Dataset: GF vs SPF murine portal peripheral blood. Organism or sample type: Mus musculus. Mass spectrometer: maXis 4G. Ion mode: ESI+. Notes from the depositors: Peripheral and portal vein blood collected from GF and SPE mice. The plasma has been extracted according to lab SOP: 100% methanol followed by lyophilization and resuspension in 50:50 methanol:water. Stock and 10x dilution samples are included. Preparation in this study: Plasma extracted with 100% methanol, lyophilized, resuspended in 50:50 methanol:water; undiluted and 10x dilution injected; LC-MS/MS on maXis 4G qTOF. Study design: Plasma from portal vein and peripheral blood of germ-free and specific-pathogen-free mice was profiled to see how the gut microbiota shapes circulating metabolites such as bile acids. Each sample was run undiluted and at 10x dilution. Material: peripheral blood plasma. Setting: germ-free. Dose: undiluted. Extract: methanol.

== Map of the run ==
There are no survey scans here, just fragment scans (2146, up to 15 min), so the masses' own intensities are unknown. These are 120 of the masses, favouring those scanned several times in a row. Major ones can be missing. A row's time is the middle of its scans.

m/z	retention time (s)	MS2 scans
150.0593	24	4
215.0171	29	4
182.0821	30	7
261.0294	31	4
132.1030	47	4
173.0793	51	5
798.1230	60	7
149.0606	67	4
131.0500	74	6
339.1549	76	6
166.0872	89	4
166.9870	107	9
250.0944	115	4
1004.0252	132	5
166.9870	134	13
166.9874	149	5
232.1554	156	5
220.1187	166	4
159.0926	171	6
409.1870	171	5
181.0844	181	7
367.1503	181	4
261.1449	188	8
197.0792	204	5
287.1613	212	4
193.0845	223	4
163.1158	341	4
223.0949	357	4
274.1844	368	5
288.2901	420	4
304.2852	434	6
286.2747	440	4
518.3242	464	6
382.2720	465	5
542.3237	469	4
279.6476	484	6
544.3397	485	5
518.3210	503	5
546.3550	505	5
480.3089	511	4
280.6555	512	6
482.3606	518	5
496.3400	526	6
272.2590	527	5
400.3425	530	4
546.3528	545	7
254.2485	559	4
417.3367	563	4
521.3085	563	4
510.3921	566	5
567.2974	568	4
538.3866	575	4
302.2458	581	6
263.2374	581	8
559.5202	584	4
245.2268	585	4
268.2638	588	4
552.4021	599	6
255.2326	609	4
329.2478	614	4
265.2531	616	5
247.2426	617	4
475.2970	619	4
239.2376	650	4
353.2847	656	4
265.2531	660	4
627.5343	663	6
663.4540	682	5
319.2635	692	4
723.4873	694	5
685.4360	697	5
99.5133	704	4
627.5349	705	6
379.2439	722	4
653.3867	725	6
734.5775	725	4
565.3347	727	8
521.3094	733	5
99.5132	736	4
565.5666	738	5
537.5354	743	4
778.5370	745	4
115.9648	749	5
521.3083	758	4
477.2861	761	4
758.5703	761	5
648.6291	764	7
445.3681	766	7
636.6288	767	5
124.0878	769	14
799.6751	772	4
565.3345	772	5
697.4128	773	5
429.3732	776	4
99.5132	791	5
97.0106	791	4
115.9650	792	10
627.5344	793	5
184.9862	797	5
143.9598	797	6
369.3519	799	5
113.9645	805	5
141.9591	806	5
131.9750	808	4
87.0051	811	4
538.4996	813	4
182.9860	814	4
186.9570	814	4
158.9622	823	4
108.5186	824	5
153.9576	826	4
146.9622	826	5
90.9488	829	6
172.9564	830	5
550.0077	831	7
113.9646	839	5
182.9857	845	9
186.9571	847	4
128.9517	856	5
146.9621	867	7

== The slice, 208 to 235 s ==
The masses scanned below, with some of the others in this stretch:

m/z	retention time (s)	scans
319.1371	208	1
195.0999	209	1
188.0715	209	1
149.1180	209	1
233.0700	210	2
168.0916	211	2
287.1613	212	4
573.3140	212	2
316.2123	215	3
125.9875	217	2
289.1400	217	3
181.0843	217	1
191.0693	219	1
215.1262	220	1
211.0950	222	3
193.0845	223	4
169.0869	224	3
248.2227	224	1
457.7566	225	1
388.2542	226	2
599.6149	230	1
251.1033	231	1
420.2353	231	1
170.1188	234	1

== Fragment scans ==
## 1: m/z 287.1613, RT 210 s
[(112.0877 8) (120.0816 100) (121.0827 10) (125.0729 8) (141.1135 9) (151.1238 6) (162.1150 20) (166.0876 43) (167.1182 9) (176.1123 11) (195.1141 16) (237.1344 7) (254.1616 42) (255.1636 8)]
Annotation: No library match. Ranked ion formulas (unconfirmed): C13H23N2O5+, score 0.21. Fragments with one fitting formula: 151.1238 C9H15N2+, 125.0729 C6H9N2O+, 120.0816 C8H10N+. Often a marker: 120.0816 (phenylalanine immonium); isomers are possible.

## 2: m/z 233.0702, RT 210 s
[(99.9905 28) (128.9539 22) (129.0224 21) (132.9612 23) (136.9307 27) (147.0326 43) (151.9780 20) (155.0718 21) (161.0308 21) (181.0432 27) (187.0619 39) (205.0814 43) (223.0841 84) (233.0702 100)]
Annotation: Ion formula probably C15H9N2O+. A better scan would help confirm this. Much of the strong signal is not assigned to this ion.

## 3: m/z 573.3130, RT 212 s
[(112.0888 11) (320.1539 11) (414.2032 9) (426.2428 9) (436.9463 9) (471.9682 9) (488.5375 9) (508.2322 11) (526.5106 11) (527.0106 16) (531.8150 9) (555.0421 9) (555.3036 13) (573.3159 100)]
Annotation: Ion formula probably C27H41N8O6+. A better scan would help confirm this.

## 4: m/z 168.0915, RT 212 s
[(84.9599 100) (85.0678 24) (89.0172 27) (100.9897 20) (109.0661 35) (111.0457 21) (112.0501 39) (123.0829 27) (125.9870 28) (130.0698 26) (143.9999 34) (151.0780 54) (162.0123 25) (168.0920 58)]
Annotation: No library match. No confident formula. Fragments with one fitting formula: 111.0457 C6H7O2+.

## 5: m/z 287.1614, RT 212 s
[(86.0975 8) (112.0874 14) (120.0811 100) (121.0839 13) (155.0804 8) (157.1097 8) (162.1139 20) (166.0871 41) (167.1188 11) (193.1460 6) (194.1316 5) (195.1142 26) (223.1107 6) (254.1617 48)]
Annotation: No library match. Ranked ion formulas (unconfirmed): C13H23N2O5+, score 0.20. Fragments with one fitting formula: 86.0975 C5H12N+.

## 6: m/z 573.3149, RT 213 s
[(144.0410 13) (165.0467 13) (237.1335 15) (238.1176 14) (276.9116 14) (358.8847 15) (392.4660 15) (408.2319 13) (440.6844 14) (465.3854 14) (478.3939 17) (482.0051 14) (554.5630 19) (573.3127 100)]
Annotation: Ion formula probably C27H41N8O6+. A better scan would help confirm this. Much of the strong signal is not assigned to this ion.

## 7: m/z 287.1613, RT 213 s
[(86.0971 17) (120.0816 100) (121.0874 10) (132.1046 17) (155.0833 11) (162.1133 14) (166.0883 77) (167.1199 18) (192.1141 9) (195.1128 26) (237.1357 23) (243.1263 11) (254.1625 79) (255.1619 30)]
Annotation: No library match. Ranked ion formulas (unconfirmed): C13H23N2O5+, score 0.21. Fragments with one fitting formula: 167.1199 C9H15N2O+, 120.0816 C8H10N+, 86.0971 C5H12N+. Often a marker: 120.0816 (phenylalanine immonium), 86.0971 (leucine or isoleucine immonium); isomers are possible.

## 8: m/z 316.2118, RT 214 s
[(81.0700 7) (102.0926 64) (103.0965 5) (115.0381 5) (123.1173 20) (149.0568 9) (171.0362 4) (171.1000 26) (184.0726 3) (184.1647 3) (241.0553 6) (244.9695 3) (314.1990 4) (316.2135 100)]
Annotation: Ion formula probably C16H30NO5+. A better scan would help confirm this. Confidence 0.81.
Peak formulas, by exact mass:
316.2135: precursor
123.1173: C9H15+
102.0926: C5H12NO+
81.0700: C6H9+
Structure candidates for C16H29NO5 [M+H]+, most likely first:
COC(=O)CCC(=O)OCCN1C(C)(C)CC(O)CC1(C)C 28%
not listed 72%

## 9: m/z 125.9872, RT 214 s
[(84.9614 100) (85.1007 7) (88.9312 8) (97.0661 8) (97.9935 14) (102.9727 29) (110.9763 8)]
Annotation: Likely inorganic or metal-containing ion. A better scan would help confirm this. Confidence 0.66.

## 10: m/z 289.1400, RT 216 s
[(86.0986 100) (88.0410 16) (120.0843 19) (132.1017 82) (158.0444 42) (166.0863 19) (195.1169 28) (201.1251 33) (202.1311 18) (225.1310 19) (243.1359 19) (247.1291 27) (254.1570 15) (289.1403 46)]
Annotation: Ion formula probably C12H21N2O6+. Confidence 0.81. Likely class: Carboxylic acids and derivatives.
Peak formulas, by exact mass:
289.1403: precursor
247.1291: C10H19N2O5+ loss of C2H2O
243.1359: C11H19N2O4+ loss of CH2O2
201.1251: C9H17N2O3+ loss of C3H4O3
166.0863: C9H12NO2+
158.0444: C6H8NO4+
132.1017: C6H14NO2+
88.0410: C3H6NO2+

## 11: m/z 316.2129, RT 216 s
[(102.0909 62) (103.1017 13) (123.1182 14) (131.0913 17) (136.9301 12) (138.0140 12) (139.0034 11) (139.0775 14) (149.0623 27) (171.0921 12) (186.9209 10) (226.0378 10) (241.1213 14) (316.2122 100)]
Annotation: Ion formula probably C16H30NO5+. A better scan would help confirm this.

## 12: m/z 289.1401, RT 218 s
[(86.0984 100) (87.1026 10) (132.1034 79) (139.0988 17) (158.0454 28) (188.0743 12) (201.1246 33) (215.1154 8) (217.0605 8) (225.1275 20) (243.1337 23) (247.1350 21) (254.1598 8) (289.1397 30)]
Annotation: Ion formula probably C12H21N2O6+. Confidence 0.55.
Peak formulas, by exact mass:
289.1397: precursor
243.1337: C11H19N2O4+ loss of CH2O2
201.1246: C9H17N2O3+ loss of C3H4O3
158.0454: C6H8NO4+
132.1034: C6H14NO2+
86.0984: C5H12N+

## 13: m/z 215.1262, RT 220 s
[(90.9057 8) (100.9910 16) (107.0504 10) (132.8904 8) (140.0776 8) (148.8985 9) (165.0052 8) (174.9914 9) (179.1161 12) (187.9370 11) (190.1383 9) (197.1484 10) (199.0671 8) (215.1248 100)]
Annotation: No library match. No confident formula.

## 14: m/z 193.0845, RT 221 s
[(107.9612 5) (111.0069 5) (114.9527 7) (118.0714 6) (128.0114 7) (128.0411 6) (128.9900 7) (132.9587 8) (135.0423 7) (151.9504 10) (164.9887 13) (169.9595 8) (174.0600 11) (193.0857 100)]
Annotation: Likely inorganic or metal-containing ion. A better scan would help confirm this. Confidence 0.78.

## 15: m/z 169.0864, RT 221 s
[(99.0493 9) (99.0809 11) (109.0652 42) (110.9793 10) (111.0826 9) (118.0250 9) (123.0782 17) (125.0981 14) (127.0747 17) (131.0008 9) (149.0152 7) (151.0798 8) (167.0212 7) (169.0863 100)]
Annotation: C9H13O3+; most likely C9H12O3 as [M+H]+. No structure assigned.

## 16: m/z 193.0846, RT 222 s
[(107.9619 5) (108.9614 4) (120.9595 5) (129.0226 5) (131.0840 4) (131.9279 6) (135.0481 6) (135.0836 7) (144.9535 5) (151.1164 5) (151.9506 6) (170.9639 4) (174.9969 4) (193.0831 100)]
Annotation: Likely inorganic or metal-containing ion. A better scan would help confirm this. Confidence 0.78.

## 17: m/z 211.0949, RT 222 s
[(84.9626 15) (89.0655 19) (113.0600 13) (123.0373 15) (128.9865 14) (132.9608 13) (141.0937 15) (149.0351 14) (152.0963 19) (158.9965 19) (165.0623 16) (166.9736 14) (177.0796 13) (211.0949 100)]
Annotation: Ion formula probably C9H16NaO4+. A better scan would help confirm this. Much of the strong signal is not assigned to this ion.

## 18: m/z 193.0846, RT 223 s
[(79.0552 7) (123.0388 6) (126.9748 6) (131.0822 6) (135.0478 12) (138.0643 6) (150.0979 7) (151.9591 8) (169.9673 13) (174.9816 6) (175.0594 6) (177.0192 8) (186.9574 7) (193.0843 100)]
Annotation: Likely inorganic or metal-containing ion. A better scan would help confirm this. Confidence 0.78.

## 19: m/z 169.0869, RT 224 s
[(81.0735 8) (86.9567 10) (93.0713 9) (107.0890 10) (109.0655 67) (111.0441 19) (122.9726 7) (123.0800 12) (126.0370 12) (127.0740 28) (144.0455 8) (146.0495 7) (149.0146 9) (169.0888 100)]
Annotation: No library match. No confident formula. Precursor loses C2H4O2 to 109.0655. Fragments with one fitting formula: 93.0713 C7H9+.

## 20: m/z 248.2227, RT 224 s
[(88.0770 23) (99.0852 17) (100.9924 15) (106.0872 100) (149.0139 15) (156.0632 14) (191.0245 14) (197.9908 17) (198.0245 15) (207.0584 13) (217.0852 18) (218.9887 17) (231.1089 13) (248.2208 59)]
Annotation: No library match. No confident formula. Fragments with one fitting formula: 106.0872 C4H12NO2+, 88.0770 C4H10NO+.

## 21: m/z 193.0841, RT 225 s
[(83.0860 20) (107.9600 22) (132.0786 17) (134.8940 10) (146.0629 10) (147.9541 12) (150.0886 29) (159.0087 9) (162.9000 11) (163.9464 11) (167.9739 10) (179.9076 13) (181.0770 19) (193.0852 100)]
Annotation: Ion formula C9H14NaO3+; adduct and structure open. This ion alone may not settle the call.

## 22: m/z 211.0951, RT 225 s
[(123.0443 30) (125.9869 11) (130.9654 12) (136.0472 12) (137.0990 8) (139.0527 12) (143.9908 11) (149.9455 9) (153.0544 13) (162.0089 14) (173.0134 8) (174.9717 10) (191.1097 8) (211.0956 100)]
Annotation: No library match. No confident formula.

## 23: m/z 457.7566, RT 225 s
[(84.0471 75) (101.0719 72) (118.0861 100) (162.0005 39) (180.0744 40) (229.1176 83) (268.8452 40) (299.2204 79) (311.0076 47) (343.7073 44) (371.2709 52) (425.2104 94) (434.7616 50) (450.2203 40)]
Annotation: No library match. No confident formula. Fragments with one fitting formula: 118.0861 C5H12NO2+, 101.0719 C4H9N2O+.

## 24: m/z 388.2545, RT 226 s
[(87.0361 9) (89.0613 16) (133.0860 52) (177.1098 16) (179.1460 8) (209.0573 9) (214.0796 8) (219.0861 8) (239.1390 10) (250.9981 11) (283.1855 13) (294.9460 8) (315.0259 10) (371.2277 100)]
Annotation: [M+NH4]+ of C16H34O9, probably Octaethylene glycol, OCCOCCOCCOCCOCCOCCOCCOCCO. A better scan would help confirm this. Confidence 0.79.
Peak formulas, by exact mass:
371.2277: C16H35O9+ loss of NH3
133.0860: C6H13O3+ from *CCOCCOCCO
89.0613: C4H9O2+ from *CCOCCO
Structure candidates for C16H34O9 [M+NH4]+, most likely first:
Octaethylene glycol, OCCOCCOCCOCCOCCOCCOCCOCCO 79%
not listed 21%

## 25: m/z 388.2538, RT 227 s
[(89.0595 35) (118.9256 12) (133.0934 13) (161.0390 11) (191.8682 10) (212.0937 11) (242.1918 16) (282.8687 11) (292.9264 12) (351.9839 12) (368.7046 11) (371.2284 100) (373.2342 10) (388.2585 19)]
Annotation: [M+NH4]+ of C16H34O9, probably Octaethylene glycol, OCCOCCOCCOCCOCCOCCOCCOCCO. A better scan would help confirm this. Confidence 0.79.
Peak formulas, by exact mass:
388.2585: precursor
371.2284: C16H35O9+ loss of NH3
212.0937: C10H14NO4+
89.0595: C4H9O2+ from *CCOCCO
Structure candidates for C16H34O9 [M+NH4]+, most likely first:
Octaethylene glycol, OCCOCCOCCOCCOCCOCCOCCOCCO 79%
not listed 21%

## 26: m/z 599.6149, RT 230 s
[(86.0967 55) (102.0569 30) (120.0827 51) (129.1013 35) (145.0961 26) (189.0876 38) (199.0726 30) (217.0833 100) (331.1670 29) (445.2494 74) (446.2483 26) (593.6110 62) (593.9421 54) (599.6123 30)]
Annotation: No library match. No confident formula. Fragments with one fitting formula: 102.0569 C4H8NO2+, 86.0967 C5H12N+. Often a marker: 86.0967 (leucine or isoleucine immonium); isomers are possible.

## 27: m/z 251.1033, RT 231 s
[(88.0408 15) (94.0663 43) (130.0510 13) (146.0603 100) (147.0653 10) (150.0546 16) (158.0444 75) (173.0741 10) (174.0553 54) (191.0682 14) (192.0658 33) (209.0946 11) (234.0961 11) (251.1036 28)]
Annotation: [M+H]+ of C12H14N2O4; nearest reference CC(=O)NC(CC(=O)c1ccccc1N)C(=O)O, or a close isomer.
Peak formulas, by exact mass:
251.1036: precursor
209.0946: C10H13N2O3+ loss of C2H2O
192.0658: C10H10NO3+ loss of C2H5NO
174.0553: C10H8NO2+ loss of C2H7NO2
158.0444: C6H8NO4+ loss of C6H7N
150.0546: C8H8NO2+
146.0603: C9H8NO+
130.0510: C5H8NO3+
94.0663: C6H8N+
88.0408: C3H6NO2+

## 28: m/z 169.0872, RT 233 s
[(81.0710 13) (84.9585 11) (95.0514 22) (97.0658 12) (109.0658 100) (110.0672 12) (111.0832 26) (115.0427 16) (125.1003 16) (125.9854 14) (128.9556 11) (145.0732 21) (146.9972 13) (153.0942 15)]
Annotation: C9H13O3+; most likely C9H12O3 as [M+H]+. No structure assigned. Much of the strong signal is not assigned to this ion.

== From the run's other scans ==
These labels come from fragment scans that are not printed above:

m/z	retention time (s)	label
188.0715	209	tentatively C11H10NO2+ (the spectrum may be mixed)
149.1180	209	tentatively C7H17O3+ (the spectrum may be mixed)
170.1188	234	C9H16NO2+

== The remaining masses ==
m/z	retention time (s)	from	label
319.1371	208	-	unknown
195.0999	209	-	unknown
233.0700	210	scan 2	tentatively C15H9N2O+ (the spectrum may be mixed)
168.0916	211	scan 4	unknown
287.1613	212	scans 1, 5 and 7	unknown
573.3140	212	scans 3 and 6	tentatively C27H41N8O6+
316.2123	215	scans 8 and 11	tentatively C16H30NO5+
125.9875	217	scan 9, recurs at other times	probably an inorganic or metal-containing ion (perhaps background, or a peak's tail)
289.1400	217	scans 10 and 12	tentatively C12H21N2O6+
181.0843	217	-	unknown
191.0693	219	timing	probably [M+Na]+ of the molecule that gives 169.0869 (C9H12O3)
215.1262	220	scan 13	unknown
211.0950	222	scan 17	tentatively C9H16NaO4+ (the spectrum may be mixed)
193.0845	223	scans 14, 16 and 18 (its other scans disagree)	probably an inorganic or metal-containing ion
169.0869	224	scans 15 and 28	probably C9H12O3 [M+H]+
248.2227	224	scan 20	unknown
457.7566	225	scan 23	unknown
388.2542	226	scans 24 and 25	likely Octaethylene glycol, C16H34O9 [M+NH4]+, usually a lab contaminant
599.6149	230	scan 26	unknown
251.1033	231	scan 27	tentatively CC(=O)NC(CC(=O)c1ccccc1N)C(=O)O or an isomer, C12H14N2O4 [M+H]+
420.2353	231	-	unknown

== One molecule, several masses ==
- At 224 s, 2 masses probably come from one molecule, C9H12O3: 169.0869 [M+H]+ and 191.0693 [M+Na]+.